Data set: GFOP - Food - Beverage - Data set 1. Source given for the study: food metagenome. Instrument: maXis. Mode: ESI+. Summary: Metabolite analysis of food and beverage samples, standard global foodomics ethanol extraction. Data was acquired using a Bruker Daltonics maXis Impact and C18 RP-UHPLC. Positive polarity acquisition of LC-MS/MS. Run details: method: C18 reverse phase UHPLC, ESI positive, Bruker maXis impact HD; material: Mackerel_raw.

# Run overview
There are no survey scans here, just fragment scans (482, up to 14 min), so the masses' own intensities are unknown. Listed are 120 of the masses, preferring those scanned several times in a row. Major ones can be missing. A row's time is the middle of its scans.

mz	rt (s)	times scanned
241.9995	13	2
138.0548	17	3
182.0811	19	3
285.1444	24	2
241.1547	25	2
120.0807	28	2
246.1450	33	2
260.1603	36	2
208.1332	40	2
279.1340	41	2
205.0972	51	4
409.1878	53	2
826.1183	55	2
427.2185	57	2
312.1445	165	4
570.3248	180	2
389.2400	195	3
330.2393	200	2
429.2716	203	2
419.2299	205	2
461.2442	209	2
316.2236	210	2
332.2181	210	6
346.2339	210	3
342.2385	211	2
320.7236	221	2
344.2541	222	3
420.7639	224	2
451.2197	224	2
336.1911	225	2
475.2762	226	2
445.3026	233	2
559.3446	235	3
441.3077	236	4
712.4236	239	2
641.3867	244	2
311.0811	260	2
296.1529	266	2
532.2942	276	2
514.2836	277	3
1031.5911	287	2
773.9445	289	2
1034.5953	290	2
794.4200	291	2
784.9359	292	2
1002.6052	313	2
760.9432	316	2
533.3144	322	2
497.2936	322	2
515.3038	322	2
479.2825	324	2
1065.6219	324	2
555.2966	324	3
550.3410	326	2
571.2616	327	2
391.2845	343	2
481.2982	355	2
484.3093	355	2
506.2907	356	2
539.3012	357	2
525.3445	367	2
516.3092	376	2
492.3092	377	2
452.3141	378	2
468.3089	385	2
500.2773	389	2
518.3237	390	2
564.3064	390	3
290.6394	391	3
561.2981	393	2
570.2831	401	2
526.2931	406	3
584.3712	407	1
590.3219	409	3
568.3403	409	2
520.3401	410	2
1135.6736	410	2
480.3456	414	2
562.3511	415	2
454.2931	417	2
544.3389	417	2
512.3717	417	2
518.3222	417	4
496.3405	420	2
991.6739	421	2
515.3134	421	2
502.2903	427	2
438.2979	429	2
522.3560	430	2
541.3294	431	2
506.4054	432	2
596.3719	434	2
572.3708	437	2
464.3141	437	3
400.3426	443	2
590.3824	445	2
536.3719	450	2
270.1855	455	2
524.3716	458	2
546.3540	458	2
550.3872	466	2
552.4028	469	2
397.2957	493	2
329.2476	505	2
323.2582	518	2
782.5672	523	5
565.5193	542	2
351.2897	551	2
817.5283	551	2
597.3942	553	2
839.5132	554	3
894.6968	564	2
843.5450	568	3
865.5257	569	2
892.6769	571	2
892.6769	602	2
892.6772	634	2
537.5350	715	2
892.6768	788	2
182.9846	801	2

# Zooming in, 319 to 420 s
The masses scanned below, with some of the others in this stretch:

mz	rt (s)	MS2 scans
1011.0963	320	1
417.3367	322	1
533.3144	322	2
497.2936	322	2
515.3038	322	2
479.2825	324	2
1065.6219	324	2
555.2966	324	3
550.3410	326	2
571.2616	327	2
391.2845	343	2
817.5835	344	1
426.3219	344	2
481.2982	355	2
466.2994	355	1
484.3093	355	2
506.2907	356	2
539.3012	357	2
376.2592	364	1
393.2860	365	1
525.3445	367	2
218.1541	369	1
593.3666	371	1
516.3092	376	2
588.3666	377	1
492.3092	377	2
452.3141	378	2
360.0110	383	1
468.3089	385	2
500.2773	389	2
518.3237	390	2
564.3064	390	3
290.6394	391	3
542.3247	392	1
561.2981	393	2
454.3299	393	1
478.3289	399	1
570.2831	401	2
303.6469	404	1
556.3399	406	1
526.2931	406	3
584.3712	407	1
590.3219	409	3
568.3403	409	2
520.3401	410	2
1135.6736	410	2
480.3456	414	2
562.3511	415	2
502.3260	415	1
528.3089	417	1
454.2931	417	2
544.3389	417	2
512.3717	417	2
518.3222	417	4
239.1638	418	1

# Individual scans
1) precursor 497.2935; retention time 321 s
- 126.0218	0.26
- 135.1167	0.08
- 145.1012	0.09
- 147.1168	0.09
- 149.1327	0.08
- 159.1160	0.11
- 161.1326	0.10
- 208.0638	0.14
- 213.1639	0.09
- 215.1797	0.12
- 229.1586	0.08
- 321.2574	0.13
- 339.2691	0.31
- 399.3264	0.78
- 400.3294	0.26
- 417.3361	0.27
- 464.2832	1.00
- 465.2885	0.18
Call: The ion is C27H45O6S+. Much of the strong signal is not assigned to this ion.

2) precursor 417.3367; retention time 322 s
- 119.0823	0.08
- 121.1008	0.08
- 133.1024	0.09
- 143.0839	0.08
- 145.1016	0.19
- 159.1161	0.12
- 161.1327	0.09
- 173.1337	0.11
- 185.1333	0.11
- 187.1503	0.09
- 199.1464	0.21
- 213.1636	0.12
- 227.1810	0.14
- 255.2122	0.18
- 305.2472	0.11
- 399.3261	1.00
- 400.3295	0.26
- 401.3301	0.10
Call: The ion is C27H45O3+. (p = 1.00). Likely class: Steroids and steroid derivatives.
Assigned peaks:
- 121.1008: C9H13+
- 145.1016: C11H13+
- 159.1161: C12H15+
- 161.1327: C12H17+
- 185.1333: C14H17+
- 213.1636: C16H21+
- 305.2472: C20H33O2+
- 399.3261: C27H43O2+ (loss of H2O)

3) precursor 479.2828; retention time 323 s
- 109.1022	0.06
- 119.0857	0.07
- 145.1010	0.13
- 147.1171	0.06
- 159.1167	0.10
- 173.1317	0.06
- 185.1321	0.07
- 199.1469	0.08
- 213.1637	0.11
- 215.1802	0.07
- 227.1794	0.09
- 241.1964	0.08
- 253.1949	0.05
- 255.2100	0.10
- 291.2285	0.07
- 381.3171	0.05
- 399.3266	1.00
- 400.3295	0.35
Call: C27H43O5S+; most likely C27H46O7S as [M+H-2H2O]+. No structure assigned. (p = 0.79). Likely class: Steroids and steroid derivatives.
Assigned peaks:
- 119.0857: C9H11+
- 145.1010: C11H13+
- 147.1171: C11H15+
- 159.1167: C12H15+
- 173.1317: C13H17+
- 185.1321: C14H17+
- 213.1637: C16H21+
- 215.1802: C16H23+
- 227.1794: C17H23+
- 253.1949: C19H25+
- 255.2100: C19H27+
- 399.3266: C27H43O2+ (loss of SO3)

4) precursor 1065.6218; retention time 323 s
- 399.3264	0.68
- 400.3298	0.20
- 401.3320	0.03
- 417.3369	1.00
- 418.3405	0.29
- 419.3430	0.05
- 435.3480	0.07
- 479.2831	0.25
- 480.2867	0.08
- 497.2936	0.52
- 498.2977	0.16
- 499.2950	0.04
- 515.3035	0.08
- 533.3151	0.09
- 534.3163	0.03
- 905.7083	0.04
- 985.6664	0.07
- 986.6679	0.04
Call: The ion is C54H97O16S2+. (p = 1.00). Likely class: Steroids and steroid derivatives.
Chance of each structure for C27H48O8S [2M+H]+:
- 0.24 5b-Cyprinol sulfate, CC(CCCC(CO)COS(=O)(=O)O)C1CCC2C3C(O)CC4CC(O)CCC4(C)C3CC(O)C12C
- 0.07 CC(CCCC(CO)COS(=O)(=O)O)C1CCC2C3C(O)CC4CC(O)CCC4(C)C3C(O)CC12C
- 0.03 CC(CCCC(C)(O)COS(=O)(=O)O)C1CCC2C3C(O)CC4CC(O)CCC4(C)C3CC(O)C12C
- 0.66 other
Assigned peaks:
- 399.3264: C27H43O2+
- 417.3369: C27H45O3+
- 435.3480: C27H47O4+
- 479.2831: C27H43O5S+
- 497.2936: C27H45O6S+
- 499.2950: C23H47O9S+
- 515.3035: C27H47O7S+
- 985.6664: C54H97O13S+ (loss of SO3)

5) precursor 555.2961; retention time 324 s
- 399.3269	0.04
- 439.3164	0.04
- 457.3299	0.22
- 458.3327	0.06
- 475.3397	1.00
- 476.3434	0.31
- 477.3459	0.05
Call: C27H48NaO8S+; most likely C27H48O8S as [M+Na]+. No structure assigned. (p = 1.00).
Assigned peaks:
- 457.3299: C27H46NaO4+ (loss of H2O4S)
- 475.3397: C27H48NaO5+ (loss of SO3)

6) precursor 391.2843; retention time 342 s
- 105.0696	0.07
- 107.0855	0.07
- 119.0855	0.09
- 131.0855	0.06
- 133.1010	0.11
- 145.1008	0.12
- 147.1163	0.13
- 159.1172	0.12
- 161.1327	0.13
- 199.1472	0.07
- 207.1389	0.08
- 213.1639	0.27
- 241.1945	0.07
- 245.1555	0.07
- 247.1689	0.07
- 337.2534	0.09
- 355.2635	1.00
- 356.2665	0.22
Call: cholic acid, C24H40O5, [M+H-H2O]+, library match (level 2). SMILES C1CC(C(C)CCC(=O)O)C2(C)C(O)CC3C(C(O)CC4CC(O)CCC43C)C12 Alternative with the same formula: CC(CCC(=O)O)C1CCC2(O)C3C(O)CC4CC(O)CCC4(C)C3CCC12C. Class: Lipids and lipid-like molecules > Steroids and steroid derivatives.
Assigned peaks:
- 105.0696: C8H9+
- 107.0855: C8H11+
- 119.0855: C9H11+
- 131.0855: C10H11+
- 133.1010: C10H13+
- 145.1008: C11H13+
- 147.1163: C11H15+
- 159.1172: C12H15+
- 161.1327: C12H17+
- 199.1472: C15H19+
- 207.1389: C13H19O2+
- 213.1639: C16H21+
- 241.1945: C18H25+
- 247.1689: C16H23O2+
- 337.2534: C24H33O+ (loss of 3 H2O)
- 355.2635: C24H35O2+ (loss of 2 H2O)

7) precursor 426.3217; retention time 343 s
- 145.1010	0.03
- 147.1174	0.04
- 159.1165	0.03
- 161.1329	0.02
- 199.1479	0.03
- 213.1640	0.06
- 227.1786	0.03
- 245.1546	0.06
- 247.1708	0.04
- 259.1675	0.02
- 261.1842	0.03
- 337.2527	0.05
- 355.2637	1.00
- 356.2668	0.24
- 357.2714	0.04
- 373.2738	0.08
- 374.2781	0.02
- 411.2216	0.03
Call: Comes out with scan 6, and together they fit one molecule, C24H40O5, as [M+H-H2O]+ there and [M+NH4]+ here. cholic acid, CC(CCC(=O)O)C1CCC2C3C(O)CC4CC(O)CCC4(C)C3CC(O)C12C or a close isomer (C24H40O5, [M+NH4]+). (p = 0.99). Likely class: Steroids and steroid derivatives.
Chance of each structure for C24H40O5 [M+NH4]+:
- 0.45 cholic acid, CC(CCC(=O)O)C1CCC2C3C(O)CC4CC(O)CCC4(C)C3CC(O)C12C
- 0.10 Muricholic acid, CC(CCC(=O)O)C1CCC2C3C(O)C(O)C4CC(O)CCC4(C)C3CCC12C
- 0.07 CC(CCC(=O)O)C1C(O)CC2C3C(O)CC4CCCCC4(C)C3CC(O)C21C
- 0.05 CC(CCC(=O)O)C1CC(O)C2C3CCC4CC(O)CCC4(C)C3C(O)CC12C
- 0.04 1,3,12-Trihydroxycholan-24-oic acid, CC(CCC(=O)O)C1CCC2C3CCC4CC(O)CC(O)C4(C)C3CC(O)C12C
- 0.29 other
Assigned peaks:
- 213.1640: C16H21+
- 337.2527: C24H33O+
- 355.2637: C24H35O2+
- 373.2738: C24H37O3+ (loss of 2 H2O + NH3)

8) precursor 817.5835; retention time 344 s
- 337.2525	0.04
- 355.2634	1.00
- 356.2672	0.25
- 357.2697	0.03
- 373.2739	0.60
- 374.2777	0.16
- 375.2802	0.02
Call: Appears at about the same time as scan 6, and the two masses fit one molecule, C24H40O5, as [M+H-H2O]+ there and [2M+H]+ here. The ion is then C48H81O10+.
Assigned peaks:
- 355.2634: C24H35O2+
- 373.2739: C24H37O3+

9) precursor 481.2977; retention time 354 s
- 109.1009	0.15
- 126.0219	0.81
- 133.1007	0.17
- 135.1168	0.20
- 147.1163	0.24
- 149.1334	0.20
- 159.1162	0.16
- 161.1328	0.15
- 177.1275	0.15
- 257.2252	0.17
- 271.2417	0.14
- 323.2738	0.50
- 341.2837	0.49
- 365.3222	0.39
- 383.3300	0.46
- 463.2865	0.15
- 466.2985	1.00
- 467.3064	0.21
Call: Mass differences fit H2O to 463.2865. Fragments with one fitting formula: 161.1328 C12H17+, 147.1163 C11H15+, 135.1168 C10H15+, 133.1007 C10H13+, 109.1009 C8H13+.

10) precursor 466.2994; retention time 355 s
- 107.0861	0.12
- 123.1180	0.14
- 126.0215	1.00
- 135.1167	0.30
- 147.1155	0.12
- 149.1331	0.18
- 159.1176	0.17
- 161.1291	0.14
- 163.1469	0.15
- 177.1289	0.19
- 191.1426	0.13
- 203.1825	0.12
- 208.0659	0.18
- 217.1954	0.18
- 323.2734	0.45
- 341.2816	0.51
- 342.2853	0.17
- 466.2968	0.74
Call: The ion is C26H44NO4S+. (p = 1.00). Likely class: Steroids and steroid derivatives.
Assigned peaks:
- 107.0861: C8H11+
- 126.0215: C2H8NO3S+
- 135.1167: C10H15+
- 149.1331: C11H17+
- 159.1176: C12H15+
- 191.1426: C13H19O+
- 203.1825: C12H27S+
- 217.1954: C16H25+
- 323.2734: C24H35+
- 466.2968: precursor

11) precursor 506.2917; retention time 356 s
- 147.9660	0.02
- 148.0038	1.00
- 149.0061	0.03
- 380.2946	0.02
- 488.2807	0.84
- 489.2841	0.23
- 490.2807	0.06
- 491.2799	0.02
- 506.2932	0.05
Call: C26H45NNaO5S+; most likely C26H45NO5S as [M+Na]+. No structure assigned. (p = 1.00). Likely class: Steroids and steroid derivatives.
Chance of each structure for C26H45NO5S [M+Na]+:
- 0.08 CC(CCC(=O)NCCS(=O)(=O)O)C1CCC2C3C(O)CC4CCCCC4(C)C3CCC12C
- 0.04 CC(CCC(=O)NCCS(=O)(=O)O)C1CCC2C3CCC4CC(O)CCC4(C)C3CC(C)C12
- 0.88 other
Assigned peaks:
- 488.2807: C26H43NNaO4S+ (loss of H2O)
- 506.2932: precursor

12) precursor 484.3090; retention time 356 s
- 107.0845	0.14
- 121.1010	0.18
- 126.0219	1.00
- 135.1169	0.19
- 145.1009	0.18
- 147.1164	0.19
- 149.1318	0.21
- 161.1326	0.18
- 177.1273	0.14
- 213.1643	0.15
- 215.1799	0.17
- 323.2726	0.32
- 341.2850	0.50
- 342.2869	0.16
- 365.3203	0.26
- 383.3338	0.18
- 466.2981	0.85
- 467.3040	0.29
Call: Appears at about the same time as scan 11, and together they fit one molecule, C26H45NO5S, as [M+Na]+ there and [M+H]+ here. [M+H]+ of C26H45NO5S. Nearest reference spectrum Taurolithocholic acid, CC(CCC(=O)NCCS(=O)(=O)O)C1CCC2C3CCC4CC(O)CCC4(C)C3CCC12C; the fit is partial, so an isomer is as likely. Alternative with the same formula: CC(CCC(=O)NCCS(=O)(=O)O)C1CCC2C3CCC4CCCCC4(C)C3CC(O)C12C. Compound class: Steroids and steroid derivatives.
Assigned peaks:
- 121.1010: C9H13+
- 126.0219: C2H8NO3S+
- 135.1169: C10H15+
- 147.1164: C11H15+
- 149.1318: C11H17+
- 161.1326: C12H17+
- 177.1273: C12H17O+
- 213.1643: C16H21+
- 215.1799: C16H23+
- 323.2726: C24H35+
- 341.2850: C24H37O+
- 466.2981: C26H44NO4S+ (loss of H2O)

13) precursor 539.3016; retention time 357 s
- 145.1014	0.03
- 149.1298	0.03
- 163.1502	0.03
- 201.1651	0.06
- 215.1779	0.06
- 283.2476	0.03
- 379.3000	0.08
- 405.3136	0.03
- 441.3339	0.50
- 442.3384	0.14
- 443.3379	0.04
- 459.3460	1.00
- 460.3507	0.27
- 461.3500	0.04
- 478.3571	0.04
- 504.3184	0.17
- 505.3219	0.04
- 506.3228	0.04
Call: C27H48NaO7S+; most likely C27H48O7S as [M+Na]+. No structure assigned. (p = 0.85). Likely class: Steroids and steroid derivatives.
Assigned peaks:
- 379.3000: C22H44NaOS+
- 441.3339: C27H46NaO3+ (loss of H2O4S)
- 459.3460: C27H48NaO4+ (loss of SO3)

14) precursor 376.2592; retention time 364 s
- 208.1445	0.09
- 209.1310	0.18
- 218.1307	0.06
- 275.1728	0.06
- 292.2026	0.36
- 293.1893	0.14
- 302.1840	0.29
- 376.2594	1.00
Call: Tentatively CC(C)(C)C(=O)Nc1cc(NC(=O)C(C)(C)C)cc(NC(=O)C(C)(C)C)c1 (C21H33N3O3, [M+H]+).

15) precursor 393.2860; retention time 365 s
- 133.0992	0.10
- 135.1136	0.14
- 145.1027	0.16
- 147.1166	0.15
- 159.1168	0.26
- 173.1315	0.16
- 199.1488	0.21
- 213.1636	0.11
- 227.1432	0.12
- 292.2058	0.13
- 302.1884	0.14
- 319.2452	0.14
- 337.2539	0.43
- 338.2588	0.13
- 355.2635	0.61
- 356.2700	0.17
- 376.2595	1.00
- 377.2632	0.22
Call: Elutes with scan 14, and together they fit one molecule, C21H33N3O3, as [M+H]+ there and [M+NH4]+ here. The ion is then C21H37N4O3+.

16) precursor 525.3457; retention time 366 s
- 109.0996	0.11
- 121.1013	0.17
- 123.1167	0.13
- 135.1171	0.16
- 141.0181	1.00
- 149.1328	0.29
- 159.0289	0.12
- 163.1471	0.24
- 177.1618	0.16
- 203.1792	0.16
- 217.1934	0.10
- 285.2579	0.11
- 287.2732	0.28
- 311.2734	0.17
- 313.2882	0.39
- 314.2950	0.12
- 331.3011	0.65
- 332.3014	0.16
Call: Fragments with one fitting formula: 159.0289 C6H7O5+, 149.1328 C11H17+, 141.0181 C6H5O4+, 135.1171 C10H15+, 123.1167 C9H15+, 121.1013 C9H13+.

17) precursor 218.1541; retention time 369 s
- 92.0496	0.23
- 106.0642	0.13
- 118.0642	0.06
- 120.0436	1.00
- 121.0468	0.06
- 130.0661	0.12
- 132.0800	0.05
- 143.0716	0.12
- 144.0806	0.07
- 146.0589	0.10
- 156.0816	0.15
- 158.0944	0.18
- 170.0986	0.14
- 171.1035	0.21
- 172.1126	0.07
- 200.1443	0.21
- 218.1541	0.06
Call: Best ion formula, uncertain: C14H20NO+. The call may need more than this one scan. (p = 0.74).
Assigned peaks:
- 92.0496: C6H6N+
- 106.0642: C7H8N+
- 118.0642: C8H8N+
- 120.0436: C7H6NO+ (loss of C7H14)
- 132.0800: C9H10N+ (loss of C5H10O)
- 144.0806: C10H10N+ (loss of C4H10O)
- 156.0816: C11H10N+
- 171.1035: C12H13N+•
- 172.1126: C12H14N+ (loss of C2H6O)
- 200.1443: C14H18N+ (loss of H2O)
- 218.1541: precursor

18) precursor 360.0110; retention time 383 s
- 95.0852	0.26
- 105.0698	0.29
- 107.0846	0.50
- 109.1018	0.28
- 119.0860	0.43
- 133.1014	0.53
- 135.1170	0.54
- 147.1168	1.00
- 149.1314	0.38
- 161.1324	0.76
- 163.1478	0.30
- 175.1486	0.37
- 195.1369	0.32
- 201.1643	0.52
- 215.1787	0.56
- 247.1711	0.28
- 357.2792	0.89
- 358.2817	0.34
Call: Fragments with one fitting formula: 147.1168 C11H15+, 135.1170 C10H15+, 133.1014 C10H13+, 119.0860 C9H11+, 105.0698 C8H9+, 95.0852 C7H11+.

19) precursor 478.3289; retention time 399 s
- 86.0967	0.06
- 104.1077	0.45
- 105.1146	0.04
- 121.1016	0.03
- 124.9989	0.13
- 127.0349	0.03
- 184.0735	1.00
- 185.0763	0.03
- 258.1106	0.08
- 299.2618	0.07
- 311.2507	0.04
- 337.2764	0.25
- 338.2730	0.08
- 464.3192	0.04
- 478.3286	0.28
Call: The ion is C24H49NO6P+. (p = 1.00). Likely class: Glycerophospholipids.
Assigned peaks:
- 86.0967: C5H12N+
- 104.1077: C5H14NO+
- 124.9989: C2H6O4P+
- 184.0735: C5H15NO4P+
- 258.1106: C8H21NO6P+
- 478.3286: precursor

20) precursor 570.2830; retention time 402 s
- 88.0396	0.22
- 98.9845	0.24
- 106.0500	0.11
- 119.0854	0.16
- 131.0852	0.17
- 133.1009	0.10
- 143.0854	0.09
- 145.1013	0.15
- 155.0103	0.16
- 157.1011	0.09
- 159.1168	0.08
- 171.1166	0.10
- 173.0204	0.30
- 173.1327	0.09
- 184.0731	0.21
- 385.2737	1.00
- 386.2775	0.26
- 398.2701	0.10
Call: [M+H]+ of C28H44NO9P. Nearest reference: LPS 22:6; the fit is partial. (lysophosphatidylserine).
Assigned peaks:
- 98.9845: H4O4P+
- 106.0500: C3H8NO3+
- 119.0854: C9H11+
- 131.0852: C10H11+
- 133.1009: C10H13+
- 143.0854: C11H11+
- 145.1013: C11H13+
- 155.0103: C3H8O5P+
- 157.1011: C12H13+
- 159.1168: C12H15+
- 171.1166: C13H15+
- 173.0204: C3H10O6P+
- 173.1327: C13H17+
- 385.2737: C25H37O3+
- 398.2701: C25H36NO3+

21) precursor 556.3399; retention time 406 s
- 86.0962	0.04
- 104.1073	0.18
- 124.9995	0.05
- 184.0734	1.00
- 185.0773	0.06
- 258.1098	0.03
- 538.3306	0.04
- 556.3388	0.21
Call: LPC 21:5, C29H50NO7P, [M+H]+; lysophosphatidylcholine by its class-specific fragments. The chain is known only by its carbons and double bonds.
Assigned peaks:
- 104.1073: C5H14NO+
- 124.9995: C2H6O4P+
- 184.0734: C5H15NO4P+
- 538.3306: C29H49NO6P+ (loss of H2O)
- 556.3388: precursor

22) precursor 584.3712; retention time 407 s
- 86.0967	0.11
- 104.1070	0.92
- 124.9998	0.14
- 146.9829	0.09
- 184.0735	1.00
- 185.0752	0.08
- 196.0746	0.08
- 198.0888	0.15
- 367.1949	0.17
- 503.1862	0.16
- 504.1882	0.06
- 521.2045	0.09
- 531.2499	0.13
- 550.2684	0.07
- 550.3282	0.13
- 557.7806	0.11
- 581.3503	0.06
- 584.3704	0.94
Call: Tentatively the lipid LPC 23:5 (C31H54NO7P, [M+H]+). (p = 0.83).
Assigned peaks:
- 86.0967: C5H12N+
- 104.1070: C5H14NO+
- 124.9998: C2H6O4P+
- 184.0735: C5H15NO4P+
- 198.0888: C6H17NO4P+
- 550.3282: C30H49NO6P+
- 584.3704: precursor

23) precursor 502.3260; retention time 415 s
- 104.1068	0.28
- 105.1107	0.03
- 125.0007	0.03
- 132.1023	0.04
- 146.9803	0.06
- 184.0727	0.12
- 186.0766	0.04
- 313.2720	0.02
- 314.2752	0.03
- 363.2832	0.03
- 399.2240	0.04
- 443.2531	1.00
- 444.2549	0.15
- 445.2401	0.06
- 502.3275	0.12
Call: Tentative: LPC O-16:1 (C24H50NO6P, [M+Na]+).
Assigned peaks:
- 104.1068: C5H14NO+
- 443.2531: C21H41NaO6P+ (loss of C3H9N)
- 502.3275: precursor

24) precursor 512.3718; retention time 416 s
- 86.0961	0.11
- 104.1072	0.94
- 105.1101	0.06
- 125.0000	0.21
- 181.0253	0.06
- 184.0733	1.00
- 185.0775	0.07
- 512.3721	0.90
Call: The ion is C25H55NO7P+. (p = 0.99). Likely class: Glycerophospholipids.
Assigned peaks:
- 86.0961: C5H12N+
- 104.1072: C5H14NO+
- 125.0000: C2H6O4P+
- 181.0253: C5H10O5P+
- 184.0733: C5H15NO4P+
- 512.3721: precursor

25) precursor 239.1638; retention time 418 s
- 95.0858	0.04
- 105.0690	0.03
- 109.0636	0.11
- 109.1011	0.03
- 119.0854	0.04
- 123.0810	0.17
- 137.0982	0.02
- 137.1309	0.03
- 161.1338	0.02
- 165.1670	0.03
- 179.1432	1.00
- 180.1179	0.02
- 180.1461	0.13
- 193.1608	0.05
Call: C14H23O3+; most likely C14H22O3 as [M+H]+. No structure assigned. (p = 0.96).
Assigned peaks:
- 119.0854: C9H11+
- 123.0810: C8H11O+
- 179.1432: C12H19O+ (loss of C2H4O2)

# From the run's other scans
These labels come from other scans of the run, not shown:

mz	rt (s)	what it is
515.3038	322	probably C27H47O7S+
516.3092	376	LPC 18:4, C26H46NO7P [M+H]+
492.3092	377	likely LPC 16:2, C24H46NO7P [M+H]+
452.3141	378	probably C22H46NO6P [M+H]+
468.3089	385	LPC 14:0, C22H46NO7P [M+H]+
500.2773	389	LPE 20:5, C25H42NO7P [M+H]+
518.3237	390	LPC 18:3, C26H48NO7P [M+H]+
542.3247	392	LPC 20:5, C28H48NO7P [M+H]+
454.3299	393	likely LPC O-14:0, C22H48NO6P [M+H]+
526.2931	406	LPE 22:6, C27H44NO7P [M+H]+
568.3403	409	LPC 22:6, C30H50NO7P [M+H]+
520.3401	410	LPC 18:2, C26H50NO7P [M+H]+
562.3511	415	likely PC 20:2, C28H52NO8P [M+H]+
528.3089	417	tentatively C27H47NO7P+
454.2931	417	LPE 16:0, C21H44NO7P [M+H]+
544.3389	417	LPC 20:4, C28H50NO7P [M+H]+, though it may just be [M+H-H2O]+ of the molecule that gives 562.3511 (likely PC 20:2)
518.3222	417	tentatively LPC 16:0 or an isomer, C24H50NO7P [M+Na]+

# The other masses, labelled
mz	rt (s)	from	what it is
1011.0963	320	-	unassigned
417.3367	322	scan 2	C27H45O3+
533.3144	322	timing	probably [M+H]+ of the molecule that gives 555.2966 (C27H48O8S)
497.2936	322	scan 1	probably C27H45O6S+ (the spectrum may be mixed)
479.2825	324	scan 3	probably C27H46O7S [M+H-2H2O]+
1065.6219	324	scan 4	C54H97O16S2+
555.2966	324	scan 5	probably C27H48O8S [M+Na]+
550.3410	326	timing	probably [M+NH4]+ of the molecule that gives 555.2966 (C27H48O8S)
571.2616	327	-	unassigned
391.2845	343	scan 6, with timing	probably [M+H-H2O]+ of the molecule that gives 426.3219 (cholic acid or an isomer)
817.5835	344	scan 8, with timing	probably [2M+H]+ of the molecule that gives 426.3219 (cholic acid or an isomer)
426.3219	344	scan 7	cholic acid or an isomer, C24H40O5 [M+NH4]+
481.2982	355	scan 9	unassigned
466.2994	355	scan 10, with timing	probably [M+H-H2O]+ of the molecule that gives 484.3093 (tentatively Taurolithocholic acid or an isomer)
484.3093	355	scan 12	tentatively Taurolithocholic acid or an isomer, C26H45NO5S [M+H]+
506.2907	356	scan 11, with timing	probably [M+Na]+ of the molecule that gives 484.3093 (tentatively Taurolithocholic acid or an isomer)
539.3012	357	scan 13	probably C27H48O7S [M+Na]+
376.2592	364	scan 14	tentatively CC(C)(C)C(=O)Nc1cc(NC(=O)C(C)(C)C)cc(NC(=O)C(C)(C)C)c1, C21H33N3O3 [M+H]+, usually a lab contaminant
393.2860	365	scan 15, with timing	probably [M+NH4]+ of the molecule that gives 376.2592 (C21H33N3O3), usually a lab contaminant
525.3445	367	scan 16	unassigned
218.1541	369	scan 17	tentatively C14H20NO+
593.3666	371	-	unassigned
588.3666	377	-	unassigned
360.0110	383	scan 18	unassigned
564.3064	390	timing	probably [M+Na]+ of the molecule that gives 542.3247 (LPC 20:5)
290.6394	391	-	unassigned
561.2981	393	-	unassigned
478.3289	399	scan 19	C24H49NO6P+
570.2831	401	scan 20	tentatively LPS 22:6 or an isomer, C28H44NO9P [M+H]+
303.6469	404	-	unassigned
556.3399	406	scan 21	LPC 21:5, C29H50NO7P [M+H]+
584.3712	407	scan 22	tentatively LPC 23:5, C31H54NO7P [M+H]+
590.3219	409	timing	probably [M+Na]+ of the molecule that gives 568.3403 (LPC 22:6)
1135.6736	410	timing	probably [2M+H]+ of the molecule that gives 568.3403 (LPC 22:6)
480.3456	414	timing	probably [M+H]+ of the molecule that gives 502.3260 (tentatively LPC O-16:1 or an isomer)
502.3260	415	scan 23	tentatively LPC O-16:1 or an isomer, C24H50NO6P [M+Na]+
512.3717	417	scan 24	C25H55NO7P+
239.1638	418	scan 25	probably C14H22O3 [M+H]+

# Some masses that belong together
- At 324 s, 3 masses probably come from one molecule, C27H48O8S: 555.2966 [M+Na]+, 533.3144 [M+H]+ and 550.3410 [M+NH4]+.
- At 344 s, 3 masses probably come from one molecule, cholic acid or an isomer (C24H40O5): 426.3219 [M+NH4]+, 391.2845 [M+H-H2O]+ and 817.5835 [2M+H]+.
- At 355 s, 3 masses probably come from one molecule, tentatively Taurolithocholic acid or an isomer (C26H45NO5S): 484.3093 [M+H]+, 506.2907 [M+Na]+ and 466.2994 [M+H-H2O]+.
- At 364 s, 2 masses probably come from one molecule, tentatively CC(C)(C)C(=O)Nc1cc(NC(=O)C(C)(C)C)cc(NC(=O)C(C)(C)C)c1 (C21H33N3O3), usually a lab contaminant: 376.2592 [M+H]+ and 393.2860 [M+NH4]+.
- At 392 s, 2 masses probably come from one molecule, LPC 20:5 (C28H48NO7P): 542.3247 [M+H]+ and 564.3064 [M+Na]+.
- At 409 s, 3 masses probably come from one molecule, LPC 22:6 (C30H50NO7P): 568.3403 [M+H]+, 590.3219 [M+Na]+ and 1135.6736 [2M+H]+.
- At 415 s, 2 masses probably come from one molecule, tentatively LPC O-16:1 or an isomer (C24H50NO6P): 502.3260 [M+Na]+ and 480.3456 [M+H]+.